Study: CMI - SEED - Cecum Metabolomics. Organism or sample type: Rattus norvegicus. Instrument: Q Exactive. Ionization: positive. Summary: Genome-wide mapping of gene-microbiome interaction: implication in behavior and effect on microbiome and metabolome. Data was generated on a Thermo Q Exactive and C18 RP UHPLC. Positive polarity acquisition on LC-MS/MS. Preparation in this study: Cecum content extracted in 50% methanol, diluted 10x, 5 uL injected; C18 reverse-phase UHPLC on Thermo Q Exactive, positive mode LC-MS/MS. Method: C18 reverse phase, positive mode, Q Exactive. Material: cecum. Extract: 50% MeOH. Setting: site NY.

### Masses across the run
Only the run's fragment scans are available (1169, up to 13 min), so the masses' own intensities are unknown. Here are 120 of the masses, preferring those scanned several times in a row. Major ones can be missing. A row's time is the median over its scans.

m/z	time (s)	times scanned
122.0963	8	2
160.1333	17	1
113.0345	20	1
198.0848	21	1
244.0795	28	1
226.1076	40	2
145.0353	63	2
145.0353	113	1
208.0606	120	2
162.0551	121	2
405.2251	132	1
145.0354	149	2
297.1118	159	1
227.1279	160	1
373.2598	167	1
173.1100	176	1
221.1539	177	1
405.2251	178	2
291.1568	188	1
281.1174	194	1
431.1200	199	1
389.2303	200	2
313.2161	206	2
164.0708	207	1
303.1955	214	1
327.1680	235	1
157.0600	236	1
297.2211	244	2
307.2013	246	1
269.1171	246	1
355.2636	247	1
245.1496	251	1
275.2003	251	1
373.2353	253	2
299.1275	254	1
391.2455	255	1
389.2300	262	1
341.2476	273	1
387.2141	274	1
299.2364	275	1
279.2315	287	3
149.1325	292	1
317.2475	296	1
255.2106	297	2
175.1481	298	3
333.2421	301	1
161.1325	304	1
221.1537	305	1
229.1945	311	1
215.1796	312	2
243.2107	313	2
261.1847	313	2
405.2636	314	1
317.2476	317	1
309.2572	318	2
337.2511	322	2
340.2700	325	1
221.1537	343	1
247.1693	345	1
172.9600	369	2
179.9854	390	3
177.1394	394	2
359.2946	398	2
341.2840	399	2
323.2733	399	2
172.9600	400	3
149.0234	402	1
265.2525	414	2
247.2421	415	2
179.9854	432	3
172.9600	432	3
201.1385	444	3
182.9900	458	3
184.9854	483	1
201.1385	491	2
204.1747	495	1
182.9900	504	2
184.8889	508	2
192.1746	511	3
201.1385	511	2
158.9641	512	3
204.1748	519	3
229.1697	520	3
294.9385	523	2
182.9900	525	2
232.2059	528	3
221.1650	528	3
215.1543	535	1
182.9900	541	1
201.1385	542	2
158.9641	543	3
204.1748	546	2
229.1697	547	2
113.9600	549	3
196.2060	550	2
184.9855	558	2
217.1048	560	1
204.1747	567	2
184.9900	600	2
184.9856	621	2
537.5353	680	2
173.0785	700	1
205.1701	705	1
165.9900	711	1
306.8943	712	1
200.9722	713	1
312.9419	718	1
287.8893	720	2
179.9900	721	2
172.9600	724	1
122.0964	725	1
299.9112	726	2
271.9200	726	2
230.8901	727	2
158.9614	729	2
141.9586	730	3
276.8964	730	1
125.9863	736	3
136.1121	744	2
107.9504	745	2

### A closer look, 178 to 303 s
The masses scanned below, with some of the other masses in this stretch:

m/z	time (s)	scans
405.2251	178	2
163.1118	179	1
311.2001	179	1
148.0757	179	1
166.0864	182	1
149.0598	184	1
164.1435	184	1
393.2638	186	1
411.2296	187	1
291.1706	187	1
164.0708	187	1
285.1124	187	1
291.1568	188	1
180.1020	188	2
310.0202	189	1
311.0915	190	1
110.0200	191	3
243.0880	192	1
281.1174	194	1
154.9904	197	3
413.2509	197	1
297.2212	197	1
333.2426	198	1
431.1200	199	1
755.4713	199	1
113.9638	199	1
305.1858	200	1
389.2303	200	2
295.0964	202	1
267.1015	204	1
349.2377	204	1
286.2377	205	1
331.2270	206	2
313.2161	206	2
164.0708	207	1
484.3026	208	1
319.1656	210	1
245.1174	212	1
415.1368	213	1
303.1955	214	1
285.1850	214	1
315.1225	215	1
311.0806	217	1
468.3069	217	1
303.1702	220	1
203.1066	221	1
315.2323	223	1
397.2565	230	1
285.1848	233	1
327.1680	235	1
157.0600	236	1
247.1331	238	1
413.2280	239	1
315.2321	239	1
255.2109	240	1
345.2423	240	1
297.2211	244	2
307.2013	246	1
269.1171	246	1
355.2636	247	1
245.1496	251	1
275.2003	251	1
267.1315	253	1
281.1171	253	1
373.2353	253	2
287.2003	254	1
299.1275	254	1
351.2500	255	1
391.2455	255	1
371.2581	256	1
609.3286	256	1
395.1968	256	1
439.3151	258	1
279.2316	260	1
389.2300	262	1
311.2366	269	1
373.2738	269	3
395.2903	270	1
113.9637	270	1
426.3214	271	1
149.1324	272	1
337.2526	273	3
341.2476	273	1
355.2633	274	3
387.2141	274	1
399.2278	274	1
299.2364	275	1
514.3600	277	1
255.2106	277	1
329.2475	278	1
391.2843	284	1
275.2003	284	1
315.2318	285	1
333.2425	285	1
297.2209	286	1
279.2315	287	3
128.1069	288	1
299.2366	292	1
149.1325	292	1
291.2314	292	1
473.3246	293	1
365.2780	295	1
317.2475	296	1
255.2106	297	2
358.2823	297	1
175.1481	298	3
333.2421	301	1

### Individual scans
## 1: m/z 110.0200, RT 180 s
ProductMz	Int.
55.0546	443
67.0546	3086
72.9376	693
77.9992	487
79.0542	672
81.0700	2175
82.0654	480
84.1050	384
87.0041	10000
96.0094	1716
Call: Likely inorganic or metal-containing ion. This scan alone may not settle the call. Confidence 0.90.

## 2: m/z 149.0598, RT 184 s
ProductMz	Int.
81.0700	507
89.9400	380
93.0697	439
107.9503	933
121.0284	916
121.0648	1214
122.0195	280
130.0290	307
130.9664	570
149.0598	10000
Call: Ion formula C9H9O2+; adduct and structure open. Confidence 0.99.
Assigned peaks: 93.0697: C7H9+ loss of C2O2 | 121.0284: C7H5O2+ loss of C2H4 | 121.0648: C8H9O+ loss of CO | 149.0598: precursor

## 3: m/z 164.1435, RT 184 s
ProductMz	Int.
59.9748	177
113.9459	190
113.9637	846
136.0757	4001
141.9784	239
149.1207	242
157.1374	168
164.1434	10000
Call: Ion formula C11H18N+; adduct and structure open. This scan alone may not settle the call.

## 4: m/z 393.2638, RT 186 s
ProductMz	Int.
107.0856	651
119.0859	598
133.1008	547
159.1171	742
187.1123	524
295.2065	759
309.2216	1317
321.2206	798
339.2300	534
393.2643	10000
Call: By mass alone: 159.1171 C12H15+, 133.1008 C10H13+, 119.0859 C9H11+, 107.0856 C8H11+.

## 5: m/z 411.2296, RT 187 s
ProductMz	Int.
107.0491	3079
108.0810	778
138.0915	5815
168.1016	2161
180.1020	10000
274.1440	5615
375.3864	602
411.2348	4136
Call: C24H31N2O4+; most likely C24H30N2O4 as [M+H]+. No structure assigned. Confidence 0.89.
Assigned peaks: 107.0491: C7H7O+ | 108.0810: C7H10N+ | 138.0915: C8H12NO+ | 168.1016: C9H14NO2+ | 180.1020: C10H14NO2+ | 274.1440: C16H20NO3+

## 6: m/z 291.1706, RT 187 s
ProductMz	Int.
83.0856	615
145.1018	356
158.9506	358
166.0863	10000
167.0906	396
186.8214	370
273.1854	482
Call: C16H23N2O3+; most likely C16H22N2O3 as [M+H]+. No structure assigned. This scan alone may not settle the call. Confidence 0.79.
Assigned peaks: 83.0856: C6H11+ | 166.0863: C9H12NO2+

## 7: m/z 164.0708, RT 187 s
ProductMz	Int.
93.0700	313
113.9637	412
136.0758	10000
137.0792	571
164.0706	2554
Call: Ion formula C9H10NO2+; adduct and structure open. Confidence 0.99.
Assigned peaks: 136.0758: C8H10NO+ loss of CO | 164.0706: precursor

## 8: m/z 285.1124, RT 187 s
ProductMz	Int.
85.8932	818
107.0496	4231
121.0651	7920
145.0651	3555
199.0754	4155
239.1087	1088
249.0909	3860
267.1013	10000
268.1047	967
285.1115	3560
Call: C17H17O4+; most likely C17H16O4 as [M+H]+. No structure assigned. Confidence 0.94.
Assigned peaks: 107.0496: C7H7O+ | 121.0651: C8H9O+ | 145.0651: C10H9O+ | 199.0754: C13H11O2+ loss of C4H6O2 | 249.0909: C17H13O2+ loss of 2 H2O | 267.1013: C17H15O3+ loss of H2O | 285.1115: precursor

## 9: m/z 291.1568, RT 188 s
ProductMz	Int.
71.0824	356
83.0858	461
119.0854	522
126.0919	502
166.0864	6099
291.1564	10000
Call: Tentative composition C15H24NaO4+. This scan alone may not settle the call.

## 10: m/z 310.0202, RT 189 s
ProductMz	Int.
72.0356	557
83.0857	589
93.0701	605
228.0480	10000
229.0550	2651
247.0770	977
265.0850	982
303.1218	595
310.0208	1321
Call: Tentative composition C13H12NO4S2+. Confidence 0.69.
Assigned peaks: 93.0701: C7H9+ | 228.0480: C13H10NOS+ loss of H2O3S | 229.0550: C13H11NOS+• | 310.0208: precursor

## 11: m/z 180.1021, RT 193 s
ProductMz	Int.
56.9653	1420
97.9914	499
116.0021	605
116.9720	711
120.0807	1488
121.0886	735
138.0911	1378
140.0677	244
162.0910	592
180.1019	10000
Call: Ion formula C10H14NO2+; adduct and structure open. Confidence 0.99.
Assigned peaks: 120.0807: C8H10N+ loss of C2H4O2 | 121.0886: C8H11N+• | 138.0911: C8H12NO+ loss of C2H2O | 162.0910: C10H12NO+ loss of H2O | 180.1019: precursor

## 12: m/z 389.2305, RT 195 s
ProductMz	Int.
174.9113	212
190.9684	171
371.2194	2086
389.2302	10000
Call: C21H34NaO5+; most likely C21H34O5 as [M+Na]+. No structure assigned. Confidence 0.71.
Candidates for C21H34O5 [M+Na]+, with the chance of each: Arbaprostil, CCCCCC(C)(O)C=CC1C(O)CC(=O)C1CC=CCCCC(=O)O: 0.34 | something else: 0.66
Assigned peaks: 371.2194: C21H32NaO4+ loss of H2O | 389.2302: precursor

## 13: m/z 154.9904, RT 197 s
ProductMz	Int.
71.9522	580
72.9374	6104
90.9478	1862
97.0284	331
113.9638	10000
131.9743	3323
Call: Likely inorganic or metal-containing ion. Confidence 0.80.

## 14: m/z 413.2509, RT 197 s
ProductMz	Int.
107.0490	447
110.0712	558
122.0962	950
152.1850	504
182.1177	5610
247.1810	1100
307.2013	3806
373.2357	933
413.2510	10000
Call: By mass alone: 122.0962 C8H12N+, 110.0712 C5H8N3+, 107.0490 C7H7O+. Formula candidates: C18H33N6O5+ 0.18.

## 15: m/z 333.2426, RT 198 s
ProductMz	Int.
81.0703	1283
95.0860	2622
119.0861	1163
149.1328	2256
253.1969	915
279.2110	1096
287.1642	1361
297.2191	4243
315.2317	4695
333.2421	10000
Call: Ion formula C21H33O3+; adduct and structure open. Confidence 1.00. Likely class: Steroids and steroid derivatives.
Candidates for C21H32O3 [M+H]+, with the chance of each: Alfaxalone, CC(=O)C1CCC2C3CCC4CC(O)CCC4(C)C3C(=O)CC12C: 0.26 | CC1OC2C(=O)C3C(CCC4CC(O)CCC43C)C3CCC1C23C: 0.07 | CC(=O)C1CCC2C3CCC4(O)CCCCC4(C)C3C(=O)CC12C: 0.04 | something else: 0.63
Assigned peaks: 81.0703: C6H9+ | 95.0860: C7H11+ | 119.0861: C9H11+ | 149.1328: C11H17+ | 279.2110: C21H27+ loss of 3 H2O | 315.2317: C21H31O2+ loss of H2O | 333.2421: precursor

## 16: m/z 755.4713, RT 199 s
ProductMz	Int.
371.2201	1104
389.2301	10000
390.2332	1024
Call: Comes out with scan 12, and together they fit one molecule, C21H34O5, as [M+Na]+ there and [2M+Na]+ here. That would make the ion C42H68NaO10+.
Assigned peaks: 371.2201: C21H32NaO4+ | 389.2301: C21H34NaO5+

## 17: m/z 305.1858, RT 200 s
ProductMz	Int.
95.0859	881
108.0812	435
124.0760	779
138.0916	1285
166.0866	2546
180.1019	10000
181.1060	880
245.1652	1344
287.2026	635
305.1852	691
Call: Ion formula C17H25N2O3+; adduct and structure open. Confidence 0.98.
Assigned peaks: 95.0859: C7H11+ | 108.0812: C7H10N+ | 124.0760: C7H10NO+ | 138.0916: C8H12NO+ | 166.0866: C9H12NO2+ | 180.1019: C10H14NO2+ | 245.1652: C15H21N2O+ loss of C2H4O2 | 305.1852: precursor

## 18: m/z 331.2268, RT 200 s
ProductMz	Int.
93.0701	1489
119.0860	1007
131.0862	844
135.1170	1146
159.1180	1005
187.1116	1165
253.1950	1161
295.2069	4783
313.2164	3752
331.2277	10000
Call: Ion formula C21H31O3+; adduct and structure open. Confidence 1.00. Likely class: Steroids and steroid derivatives.
Assigned peaks: 93.0701: C7H9+ | 119.0860: C9H11+ | 131.0862: C10H11+ | 135.1170: C10H15+ | 187.1116: C13H15O+ | 253.1950: C19H25+ loss of C2H6O3 | 295.2069: C21H27O+ loss of 2 H2O | 313.2164: C21H29O2+ loss of H2O | 331.2277: precursor

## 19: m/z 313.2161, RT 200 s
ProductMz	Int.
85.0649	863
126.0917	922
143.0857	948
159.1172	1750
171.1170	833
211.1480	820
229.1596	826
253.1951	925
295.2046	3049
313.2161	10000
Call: Ion formula C21H29O2+; adduct and structure open. Confidence 0.99.
Candidates, with the chance of each: 7-Ketopregnenolone, CC(=O)C1CCC2C3C(=O)C=C4CC(O)CCC4(C)C3CCC12C as [M+H-H2O]+: 0.05 | 11alpha,12alpha-Epoxy-5beta-pregnane-3,20-dione, CC(=O)C1CCC2C3CCC4CC(=O)CCC4(C)C3C3OC3C12C as [M+H-H2O]+: 0.04 | Dydrogesterone, CC(=O)C1CCC2C3=CC=C4CC(=O)CCC4(C)C3CCC12C as [M+H]+ (in silico): 0.04 | CC(=O)C1CCC2C3CC(=O)C4CC(=O)CCC4(C)C3CCC12C as [M+H-H2O]+: 0.03 | something else: 0.84
Assigned peaks: 85.0649: C5H9O+ | 143.0857: C11H11+ | 159.1172: C12H15+ | 171.1170: C13H15+ | 211.1480: C16H19+ | 229.1596: C16H21O+ loss of C5H8O | 253.1951: C19H25+ loss of C2H4O2 | 295.2046: C21H27O+ loss of H2O | 313.2161: precursor

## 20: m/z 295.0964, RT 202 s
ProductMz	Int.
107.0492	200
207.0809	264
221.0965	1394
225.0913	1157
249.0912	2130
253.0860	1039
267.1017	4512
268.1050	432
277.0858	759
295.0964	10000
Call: Ion formula C18H15O4+; adduct and structure open. Confidence 1.00.
Assigned peaks: 107.0492: C7H7O+ | 207.0809: C15H11O+ loss of C3H4O3 | 221.0965: C16H13O+ loss of C2H2O3 | 225.0913: C15H13O2+ loss of C3H2O2 | 249.0912: C17H13O2+ loss of CH2O2 | 253.0860: C16H13O3+ loss of C2H2O | 267.1017: C17H15O3+ loss of CO | 277.0858: C18H13O3+ loss of H2O | 295.0964: precursor

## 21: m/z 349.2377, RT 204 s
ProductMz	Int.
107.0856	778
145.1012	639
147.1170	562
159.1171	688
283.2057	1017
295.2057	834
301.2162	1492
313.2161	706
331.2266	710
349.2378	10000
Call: [M+H]+ of C21H32O4; best candidate, uncertain: Alfadolone, CC12CC(=O)C3C(CCC4CC(O)CCC43C)C1CCC2C(=O)CO. Confidence 0.61. Likely class: Steroids and steroid derivatives.
Candidates for C21H32O4 [M+H]+, with the chance of each: Alfadolone, CC12CC(=O)C3C(CCC4CC(O)CCC43C)C1CCC2C(=O)CO: 0.61 | CC(=O)C1(O)CCC2C3CCC4CC(O)CCC4(C)C3C(=O)CC21C: 0.07 | CC12CCCCC1CCC1C2C2CC3(C(O)O2)C(C(=O)CO)CCC13: 0.05 | CC12CCC(O)CC1CCC1C2C(=O)CC2(C)C1CCC(=O)C2(C)O: 0.04 | something else: 0.23
Assigned peaks: 107.0856: C8H11+ | 145.1012: C11H13+ | 147.1170: C11H15+ | 159.1171: C12H15+ | 283.2057: C20H27O+ | 295.2057: C21H27O+ loss of 3 H2O | 301.2162: C20H29O2+ loss of CH4O2 | 313.2161: C21H29O2+ loss of 2 H2O | 331.2266: C21H31O3+ loss of H2O | 349.2378: precursor

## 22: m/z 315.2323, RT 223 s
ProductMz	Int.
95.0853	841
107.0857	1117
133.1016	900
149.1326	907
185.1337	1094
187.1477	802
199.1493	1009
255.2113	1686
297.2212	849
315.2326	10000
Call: Ion formula C21H31O2+; adduct and structure open. Confidence 0.92.
Candidates, with the chance of each: COC(=O)C1(C)CCCC2(C)C3CCC4C(C)=CC(=CCC12)C43 as [M+H]+: 0.10 | C=C1CC23CCC4C(C)(C(=O)OC)CCCC4(C)C2=CCC1C3 as [M+H]+: 0.09 | COC(=O)C1(C)CCCC2(C)C3=C=CC4CC3(CCC12)CC4C as [M+H]+: 0.07 | COC(=O)C1(C)CCCC2(C)C1CCC13OC1C(C(C)C)=CCC23 as [M+H-H2O]+: 0.04 | something else: 0.70
Assigned peaks: 95.0853: C7H11+ | 107.0857: C8H11+ | 133.1016: C10H13+ | 149.1326: C11H17+ | 187.1477: C14H19+ | 255.2113: C19H27+ loss of C2H4O2 | 297.2212: C21H29O+ loss of H2O | 315.2326: precursor

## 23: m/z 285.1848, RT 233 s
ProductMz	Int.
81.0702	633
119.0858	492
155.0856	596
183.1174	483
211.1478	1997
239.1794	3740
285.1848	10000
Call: Ion formula C19H25O2+; adduct and structure open. Confidence 1.00.
Assigned peaks: 81.0702: C6H9+ | 119.0858: C9H11+ | 155.0856: C12H11+ | 183.1174: C14H15+ | 211.1478: C16H19+ loss of C3H6O2 | 239.1794: C18H23+ loss of CH2O2 | 285.1848: precursor

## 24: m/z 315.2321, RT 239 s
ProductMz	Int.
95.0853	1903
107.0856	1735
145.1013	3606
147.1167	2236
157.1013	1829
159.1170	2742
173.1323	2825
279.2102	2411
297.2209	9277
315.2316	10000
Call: Ion formula C21H31O2+; adduct and structure open. Confidence 1.00. Likely class: Steroids and steroid derivatives.
Candidates for C21H30O2 [M+H]+, with the chance of each: CC(=O)C1CCC2=C3CC=C4CC(O)CCC4(C)C3CCC21C: 0.24 | something else: 0.76
Assigned peaks: 95.0853: C7H11+ | 107.0856: C8H11+ | 145.1013: C11H13+ | 147.1167: C11H15+ | 157.1013: C12H13+ | 159.1170: C12H15+ | 173.1323: C13H17+ | 279.2102: C21H27+ loss of 2 H2O | 297.2209: C21H29O+ loss of H2O | 315.2316: precursor

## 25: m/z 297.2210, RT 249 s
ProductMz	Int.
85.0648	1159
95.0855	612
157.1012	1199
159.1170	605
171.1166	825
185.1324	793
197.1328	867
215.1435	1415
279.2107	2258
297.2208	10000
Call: Ion formula C21H29O+; adduct and structure open. Confidence 0.96.
Assigned peaks: 85.0648: C5H9O+ | 95.0855: C7H11+ | 157.1012: C12H13+ | 159.1170: C12H15+ | 171.1166: C13H15+ | 185.1324: C14H17+ | 197.1328: C15H17+ | 215.1435: C15H19O+ loss of C6H10 | 279.2107: C21H27+ loss of H2O | 297.2208: precursor

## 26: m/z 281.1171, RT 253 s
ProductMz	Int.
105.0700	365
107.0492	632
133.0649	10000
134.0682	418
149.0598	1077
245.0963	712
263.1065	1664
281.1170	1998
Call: Ion formula C18H17O3+; adduct and structure open. Confidence 0.98. Likely class: Furanoid lignans.
Assigned peaks: 107.0492: C7H7O+ | 133.0649: C9H9O+ | 149.0598: C9H9O2+ | 245.0963: C18H13O+ loss of 2 H2O | 263.1065: C18H15O2+ loss of H2O | 281.1170: precursor

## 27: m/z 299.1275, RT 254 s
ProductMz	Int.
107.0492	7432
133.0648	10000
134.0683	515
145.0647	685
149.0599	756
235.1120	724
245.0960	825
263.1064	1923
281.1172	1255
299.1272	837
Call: Neutral formula C18H18O4 ([M+H]+); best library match Enterolactone, SMILES c1(O)cccc(CC2COC(=O)C2Cc2cccc(O)c2)c1.
Assigned peaks: 107.0492: C7H7O+ | 133.0648: C9H9O+ | 145.0647: C10H9O+ | 149.0599: C9H9O2+ | 235.1120: C17H15O+ loss of CH2O2 + H2O | 245.0960: C18H13O+ loss of 3 H2O | 263.1064: C18H15O2+ loss of 2 H2O | 281.1172: C18H17O3+ loss of H2O | 299.1272: precursor

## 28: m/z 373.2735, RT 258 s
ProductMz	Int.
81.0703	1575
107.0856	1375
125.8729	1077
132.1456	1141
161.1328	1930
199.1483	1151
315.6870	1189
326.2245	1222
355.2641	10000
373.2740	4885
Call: Ion formula C24H37O3+; adduct and structure open. Confidence 0.99.
Assigned peaks: 81.0703: C6H9+ | 107.0856: C8H11+ | 161.1328: C12H17+ | 199.1483: C15H19+ | 326.2245: C22H30O2+• | 355.2641: C24H35O2+ loss of H2O | 373.2740: precursor

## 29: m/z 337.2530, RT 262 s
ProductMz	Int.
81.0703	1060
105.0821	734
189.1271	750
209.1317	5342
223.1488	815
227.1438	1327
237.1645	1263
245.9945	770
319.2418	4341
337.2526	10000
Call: Tentative composition C24H33O+. Confidence 0.84.
Assigned peaks: 81.0703: C6H9+ | 189.1271: C13H17O+ | 209.1317: C16H17+ | 223.1488: C17H19+ | 227.1438: C16H19O+ | 237.1645: C18H21+ | 319.2418: C24H31+ loss of H2O | 337.2526: precursor

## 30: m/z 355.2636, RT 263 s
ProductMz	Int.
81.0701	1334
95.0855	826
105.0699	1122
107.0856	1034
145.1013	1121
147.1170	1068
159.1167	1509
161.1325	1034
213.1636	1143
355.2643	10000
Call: Ion formula C24H35O2+; adduct and structure open. Confidence 1.00.
Assigned peaks: 81.0701: C6H9+ | 95.0855: C7H11+ | 105.0699: C8H9+ | 107.0856: C8H11+ | 145.1013: C11H13+ | 147.1170: C11H15+ | 159.1167: C12H15+ | 161.1325: C12H17+ | 213.1636: C16H21+ | 355.2643: precursor

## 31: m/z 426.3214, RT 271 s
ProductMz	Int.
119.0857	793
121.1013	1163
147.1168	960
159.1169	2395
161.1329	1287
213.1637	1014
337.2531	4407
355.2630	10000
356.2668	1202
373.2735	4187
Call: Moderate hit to cholic acid, CC(CCC(=O)O)C1CCC2C3C(O)CC4CC(O)CCC4(C)C3CC(O)C12C; C24H40O5 as [M+NH4]+. The formula is firmer than the structure. Class: Lipids and lipid-like molecules > Steroids and steroid derivatives.
Assigned peaks: 119.0857: C9H11+ | 121.1013: C9H13+ | 147.1168: C11H15+ | 159.1169: C12H15+ | 161.1329: C12H17+ | 213.1637: C16H21+ | 337.2531: C24H33O+ | 355.2630: C24H35O2+ | 373.2735: C24H37O3+ loss of 2 H2O + NH3

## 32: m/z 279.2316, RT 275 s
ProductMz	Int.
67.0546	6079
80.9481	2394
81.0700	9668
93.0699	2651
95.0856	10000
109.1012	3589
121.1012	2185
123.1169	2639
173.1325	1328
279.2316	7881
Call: Ion formula C18H31O2+; adduct and structure open. Confidence 1.00. Likely class: Fatty Acyls.
Assigned peaks: 67.0546: C5H7+ | 81.0700: C6H9+ | 93.0699: C7H9+ | 95.0856: C7H11+ | 109.1012: C8H13+ | 121.1012: C9H13+ | 123.1169: C9H15+ | 279.2316: precursor

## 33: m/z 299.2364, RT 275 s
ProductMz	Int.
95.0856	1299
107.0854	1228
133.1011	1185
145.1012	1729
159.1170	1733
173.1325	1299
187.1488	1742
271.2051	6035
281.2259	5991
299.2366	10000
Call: Ion formula C21H31O+; adduct and structure open. Confidence 1.00. Likely class: Steroids and steroid derivatives.
Assigned peaks: 95.0856: C7H11+ | 107.0854: C8H11+ | 133.1011: C10H13+ | 145.1012: C11H13+ | 159.1170: C12H15+ | 173.1325: C13H17+ | 187.1488: C14H19+ | 271.2051: C19H27O+ loss of C2H4 | 281.2259: C21H29+ loss of H2O | 299.2366: precursor

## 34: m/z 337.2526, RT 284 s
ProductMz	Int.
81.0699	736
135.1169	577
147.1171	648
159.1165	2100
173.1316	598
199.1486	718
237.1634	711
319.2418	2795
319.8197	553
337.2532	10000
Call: Ion formula C24H33O+; adduct and structure open. Confidence 0.97. Likely class: Steroids and steroid derivatives. Possibly formed in the source.
Assigned peaks: 81.0699: C6H9+ | 135.1169: C10H15+ | 147.1171: C11H15+ | 159.1165: C12H15+ | 173.1316: C13H17+ | 199.1486: C15H19+ | 237.1634: C18H21+ | 319.2418: C24H31+ loss of H2O | 337.2532: precursor

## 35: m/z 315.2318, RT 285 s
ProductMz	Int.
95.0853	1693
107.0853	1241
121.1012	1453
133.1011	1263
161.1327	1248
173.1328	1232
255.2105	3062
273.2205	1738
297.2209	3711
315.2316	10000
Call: Ion formula C21H31O2+; adduct and structure open. Confidence 1.00. Likely class: Steroids and steroid derivatives.
Assigned peaks: 95.0853: C7H11+ | 107.0853: C8H11+ | 121.1012: C9H13+ | 133.1011: C10H13+ | 161.1327: C12H17+ | 173.1328: C13H17+ | 255.2105: C19H27+ loss of C2H4O2 | 273.2205: C19H29O+ loss of C2H2O | 297.2209: C21H29O+ loss of H2O | 315.2316: precursor

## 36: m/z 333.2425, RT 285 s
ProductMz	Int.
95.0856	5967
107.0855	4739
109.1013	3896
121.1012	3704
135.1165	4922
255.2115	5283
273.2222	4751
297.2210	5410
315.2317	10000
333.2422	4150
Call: C21H33O3+; most likely C21H32O3 as [M+H]+. No structure assigned. Confidence 0.86.
Candidates for C21H32O3 [M+H]+, with the chance of each: Alfaxalone, CC(=O)C1CCC2C3CCC4CC(O)CCC4(C)C3C(=O)CC12C: 0.24 | CC(=O)C1CCC2C3CCC4CCC(O)CC4(C)C3C(=O)CC12C: 0.06 | CC(=O)C1CCC2C3CCC4CCCC(O)C4(C)C3C(=O)CC12C: 0.05 | CC(=O)C1CCC2C3CCC4CC(O)C(=O)CC4(C)C3CCC12C: 0.05 | CC(=O)C1CCC2(C)C(CCC3C4CCC(=O)OC4(C)CCC32)C1 (in silico): 0.03 | something else: 0.57
Assigned peaks: 95.0856: C7H11+ | 107.0855: C8H11+ | 109.1013: C8H13+ | 121.1012: C9H13+ | 135.1165: C10H15+ | 255.2115: C19H27+ loss of C2H6O3 | 273.2222: C19H29O+ loss of C2H4O2 | 297.2210: C21H29O+ loss of 2 H2O | 315.2317: C21H31O2+ loss of H2O | 333.2422: precursor

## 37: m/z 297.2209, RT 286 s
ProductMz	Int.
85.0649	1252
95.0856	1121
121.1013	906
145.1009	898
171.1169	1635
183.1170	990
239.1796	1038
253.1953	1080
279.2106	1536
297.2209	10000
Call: Elutes with scan 36, and together they fit one molecule, C21H32O3, as [M+H]+ there and [M+H-2H2O]+ here. The ion is then C21H29O+.
Assigned peaks: 85.0649: C5H9O+ | 95.0856: C7H11+ | 121.1013: C9H13+ | 145.1009: C11H13+ | 171.1169: C13H15+ | 183.1170: C14H15+ | 239.1796: C18H23+ loss of C3H6O | 253.1953: C19H25+ loss of C2H4O | 279.2106: C21H27+ loss of H2O | 297.2209: precursor

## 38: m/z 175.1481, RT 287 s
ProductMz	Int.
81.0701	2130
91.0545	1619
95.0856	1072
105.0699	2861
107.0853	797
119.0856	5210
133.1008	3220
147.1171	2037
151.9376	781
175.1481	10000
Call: Ion formula C13H19+; adduct and structure open. Confidence 1.00.
Assigned peaks: 81.0701: C6H9+ loss of C7H10 | 91.0545: C7H7+ loss of C6H12 | 95.0856: C7H11+ loss of C6H8 | 105.0699: C8H9+ loss of C5H10 | 107.0853: C8H11+ loss of C5H8 | 119.0856: C9H11+ loss of C4H8 | 133.1008: C10H13+ loss of C3H6 | 147.1171: C11H15+ loss of C2H4 | 175.1481: precursor

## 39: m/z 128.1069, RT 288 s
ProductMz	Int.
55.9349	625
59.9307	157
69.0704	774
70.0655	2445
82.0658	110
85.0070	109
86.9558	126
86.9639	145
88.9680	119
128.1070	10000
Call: Ion formula C7H14NO+; adduct and structure open. Confidence 0.99.
Assigned peaks: 69.0704: C5H9+ loss of C2H5NO | 70.0655: C4H8N+ loss of C3H6O | 82.0658: C5H8N+ loss of C2H6O | 128.1070: precursor

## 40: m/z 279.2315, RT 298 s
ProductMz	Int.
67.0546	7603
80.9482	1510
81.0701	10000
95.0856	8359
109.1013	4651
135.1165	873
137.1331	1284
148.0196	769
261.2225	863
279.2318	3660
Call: Ion formula C18H31O2+; adduct and structure open. Confidence 1.00. Likely class: Fatty Acyls.
Assigned peaks: 67.0546: C5H7+ | 81.0701: C6H9+ | 95.0856: C7H11+ | 109.1013: C8H13+ | 135.1165: C10H15+ | 137.1331: C10H17+ | 279.2318: precursor

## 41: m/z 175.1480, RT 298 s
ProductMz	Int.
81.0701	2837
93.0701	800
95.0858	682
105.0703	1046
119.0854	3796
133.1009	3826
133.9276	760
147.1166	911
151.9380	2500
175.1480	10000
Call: Ion formula C13H19+; adduct and structure open. Confidence 1.00.
Assigned peaks: 81.0701: C6H9+ loss of C7H10 | 93.0701: C7H9+ loss of C6H10 | 95.0858: C7H11+ loss of C6H8 | 105.0703: C8H9+ loss of C5H10 | 119.0854: C9H11+ loss of C4H8 | 133.1009: C10H13+ loss of C3H6 | 147.1166: C11H15+ loss of C2H4 | 175.1480: precursor

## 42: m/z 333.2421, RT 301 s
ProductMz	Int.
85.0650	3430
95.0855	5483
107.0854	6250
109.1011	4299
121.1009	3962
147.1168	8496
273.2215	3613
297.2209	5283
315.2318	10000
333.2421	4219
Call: C21H33O3+; most likely C21H32O3 as [M+H]+. No structure assigned. Confidence 0.87.
Candidates for C21H32O3 [M+H]+, with the chance of each: Alfaxalone, CC(=O)C1CCC2C3CCC4CC(O)CCC4(C)C3C(=O)CC12C: 0.24 | CC(=O)C1CCC2C3CCC4CCC(O)CC4(C)C3C(=O)CC12C: 0.06 | CC(=O)C1CCC2C3CCC4CCCC(O)C4(C)C3C(=O)CC12C: 0.05 | CC(=O)C1CCC2C3CCC4CC(O)C(=O)CC4(C)C3CCC12C: 0.05 | CC(=O)C1CCC2(C)C(CCC3C4CCC(=O)OC4(C)CCC32)C1 (in silico): 0.03 | something else: 0.57
Assigned peaks: 85.0650: C5H9O+ | 95.0855: C7H11+ | 107.0854: C8H11+ | 109.1011: C8H13+ | 121.1009: C9H13+ | 147.1168: C11H15+ | 273.2215: C19H29O+ loss of C2H4O2 | 297.2209: C21H29O+ loss of 2 H2O | 315.2318: C21H31O2+ loss of H2O | 333.2421: precursor

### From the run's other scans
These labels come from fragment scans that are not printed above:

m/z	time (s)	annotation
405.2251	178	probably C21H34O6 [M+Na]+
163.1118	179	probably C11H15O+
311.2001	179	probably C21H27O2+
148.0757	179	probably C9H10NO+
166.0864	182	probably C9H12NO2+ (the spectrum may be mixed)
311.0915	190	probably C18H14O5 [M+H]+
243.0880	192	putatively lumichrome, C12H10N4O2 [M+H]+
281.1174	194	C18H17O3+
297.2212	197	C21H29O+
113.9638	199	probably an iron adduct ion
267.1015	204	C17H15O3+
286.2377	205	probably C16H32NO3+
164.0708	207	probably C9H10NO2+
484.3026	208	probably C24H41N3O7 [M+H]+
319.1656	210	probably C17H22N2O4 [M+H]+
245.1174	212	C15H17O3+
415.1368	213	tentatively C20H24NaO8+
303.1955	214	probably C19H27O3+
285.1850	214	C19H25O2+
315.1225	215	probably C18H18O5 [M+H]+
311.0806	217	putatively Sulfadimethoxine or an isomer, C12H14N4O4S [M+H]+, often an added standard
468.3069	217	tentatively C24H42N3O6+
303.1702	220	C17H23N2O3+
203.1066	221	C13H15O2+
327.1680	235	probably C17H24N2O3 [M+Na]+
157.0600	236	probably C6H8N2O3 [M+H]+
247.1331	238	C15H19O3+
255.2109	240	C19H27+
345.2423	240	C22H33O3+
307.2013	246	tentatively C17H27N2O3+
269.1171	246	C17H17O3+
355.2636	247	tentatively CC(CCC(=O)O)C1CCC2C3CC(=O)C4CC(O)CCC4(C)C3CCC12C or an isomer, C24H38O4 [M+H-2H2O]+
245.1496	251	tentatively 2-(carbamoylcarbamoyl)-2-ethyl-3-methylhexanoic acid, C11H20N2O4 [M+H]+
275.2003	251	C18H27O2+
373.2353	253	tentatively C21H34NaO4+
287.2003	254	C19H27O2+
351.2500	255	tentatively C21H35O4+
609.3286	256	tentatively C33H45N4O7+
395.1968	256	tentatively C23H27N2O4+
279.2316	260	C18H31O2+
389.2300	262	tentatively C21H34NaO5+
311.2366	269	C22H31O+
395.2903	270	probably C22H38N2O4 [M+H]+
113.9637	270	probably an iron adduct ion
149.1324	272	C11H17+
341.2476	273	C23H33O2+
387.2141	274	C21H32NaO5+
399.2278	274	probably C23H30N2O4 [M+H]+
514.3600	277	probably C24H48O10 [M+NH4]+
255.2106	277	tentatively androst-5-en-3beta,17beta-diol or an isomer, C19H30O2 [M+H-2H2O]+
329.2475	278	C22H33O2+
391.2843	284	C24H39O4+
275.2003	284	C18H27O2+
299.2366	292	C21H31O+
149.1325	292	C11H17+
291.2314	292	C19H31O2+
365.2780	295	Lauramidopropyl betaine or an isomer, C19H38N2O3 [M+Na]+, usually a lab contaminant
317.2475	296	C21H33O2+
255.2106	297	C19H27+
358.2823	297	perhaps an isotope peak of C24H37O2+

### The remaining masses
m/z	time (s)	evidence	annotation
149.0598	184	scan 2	C9H9O2+
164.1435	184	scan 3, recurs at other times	probably C11H18N+ (perhaps background, or a peak's tail)
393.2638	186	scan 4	not assigned
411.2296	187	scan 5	probably C24H30N2O4 [M+H]+
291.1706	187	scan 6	probably C16H22N2O3 [M+H]+
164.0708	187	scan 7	C9H10NO2+
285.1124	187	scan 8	probably C17H16O4 [M+H]+
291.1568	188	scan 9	tentatively C15H24NaO4+
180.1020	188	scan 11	C10H14NO2+
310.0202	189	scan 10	tentatively C13H12NO4S2+
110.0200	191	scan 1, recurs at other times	probably an inorganic or metal-containing ion (perhaps background, or a peak's tail)
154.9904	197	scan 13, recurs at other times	probably an inorganic or metal-containing ion (perhaps background, or a peak's tail)
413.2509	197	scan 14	not assigned
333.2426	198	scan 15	C21H33O3+
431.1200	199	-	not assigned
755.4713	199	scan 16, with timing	probably [2M+Na]+ of the molecule that gives 389.2303 (C21H34O5)
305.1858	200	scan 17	C17H25N2O3+
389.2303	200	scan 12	probably C21H34O5 [M+Na]+
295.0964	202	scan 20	C18H15O4+
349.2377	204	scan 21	tentatively Alfadolone, C21H32O4 [M+H]+
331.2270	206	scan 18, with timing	probably [M+H-H2O]+ of the molecule that gives 349.2377 (tentatively Alfadolone)
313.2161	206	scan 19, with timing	probably [M+H-2H2O]+ of the molecule that gives 349.2377 (tentatively Alfadolone)
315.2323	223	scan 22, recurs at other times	C21H31O2+ (perhaps background, or a peak's tail)
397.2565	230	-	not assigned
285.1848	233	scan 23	C19H25O2+
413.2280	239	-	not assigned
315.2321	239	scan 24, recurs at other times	C21H31O2+ (perhaps background, or a peak's tail)
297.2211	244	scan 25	C21H29O+
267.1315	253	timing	probably [M+Na]+ of the molecule that gives 245.1496 (C11H20N2O4)
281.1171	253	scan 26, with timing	probably [M+H-H2O]+ of the molecule that gives 299.1275 (putatively Enterolactone)
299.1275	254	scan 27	putatively Enterolactone, C18H18O4 [M+H]+
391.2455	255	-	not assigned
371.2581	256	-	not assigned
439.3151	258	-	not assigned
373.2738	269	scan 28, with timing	probably [M+H-2H2O]+ of the molecule that gives 426.3214 (tentatively cholic acid or an isomer)
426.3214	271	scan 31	tentatively cholic acid or an isomer, C24H40O5 [M+NH4]+
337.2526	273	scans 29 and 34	tentatively C24H33O+
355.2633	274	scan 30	C24H35O2+
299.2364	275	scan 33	C21H31O+
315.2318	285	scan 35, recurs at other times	C21H31O2+ (perhaps background, or a peak's tail)
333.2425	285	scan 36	probably C21H32O3 [M+H]+
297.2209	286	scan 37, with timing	probably [M+H-2H2O]+ of the molecule that gives 333.2425 (C21H32O3)
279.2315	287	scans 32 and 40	C18H31O2+
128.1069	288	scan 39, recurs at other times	C7H14NO+ (perhaps background, or a peak's tail)
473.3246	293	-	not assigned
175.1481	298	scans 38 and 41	C13H19+
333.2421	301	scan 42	probably C21H32O3 [M+H]+

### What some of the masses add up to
- At 200 s, 2 masses probably come from one molecule, C21H34O5: 389.2303 [M+Na]+ and 755.4713 [2M+Na]+.
- At 204 s, 3 masses probably come from one molecule, tentatively Alfadolone (C21H32O4): 349.2377 [M+H]+, 331.2270 [M+H-H2O]+ and 313.2161 [M+H-2H2O]+.
- At 251 s, 2 masses probably come from one molecule, tentatively 2-(carbamoylcarbamoyl)-2-ethyl-3-methylhexanoic acid (C11H20N2O4): 245.1496 [M+H]+ and 267.1315 [M+Na]+.
- At 254 s, 2 masses probably come from one molecule, putatively Enterolactone (C18H18O4): 299.1275 [M+H]+ and 281.1171 [M+H-H2O]+.
- At 271 s, 2 masses probably come from one molecule, tentatively cholic acid or an isomer (C24H40O5): 426.3214 [M+NH4]+ and 373.2738 [M+H-2H2O]+.
- At 285 s, 2 masses probably come from one molecule, C21H32O3: 333.2425 [M+H]+ and 297.2209 [M+H-2H2O]+.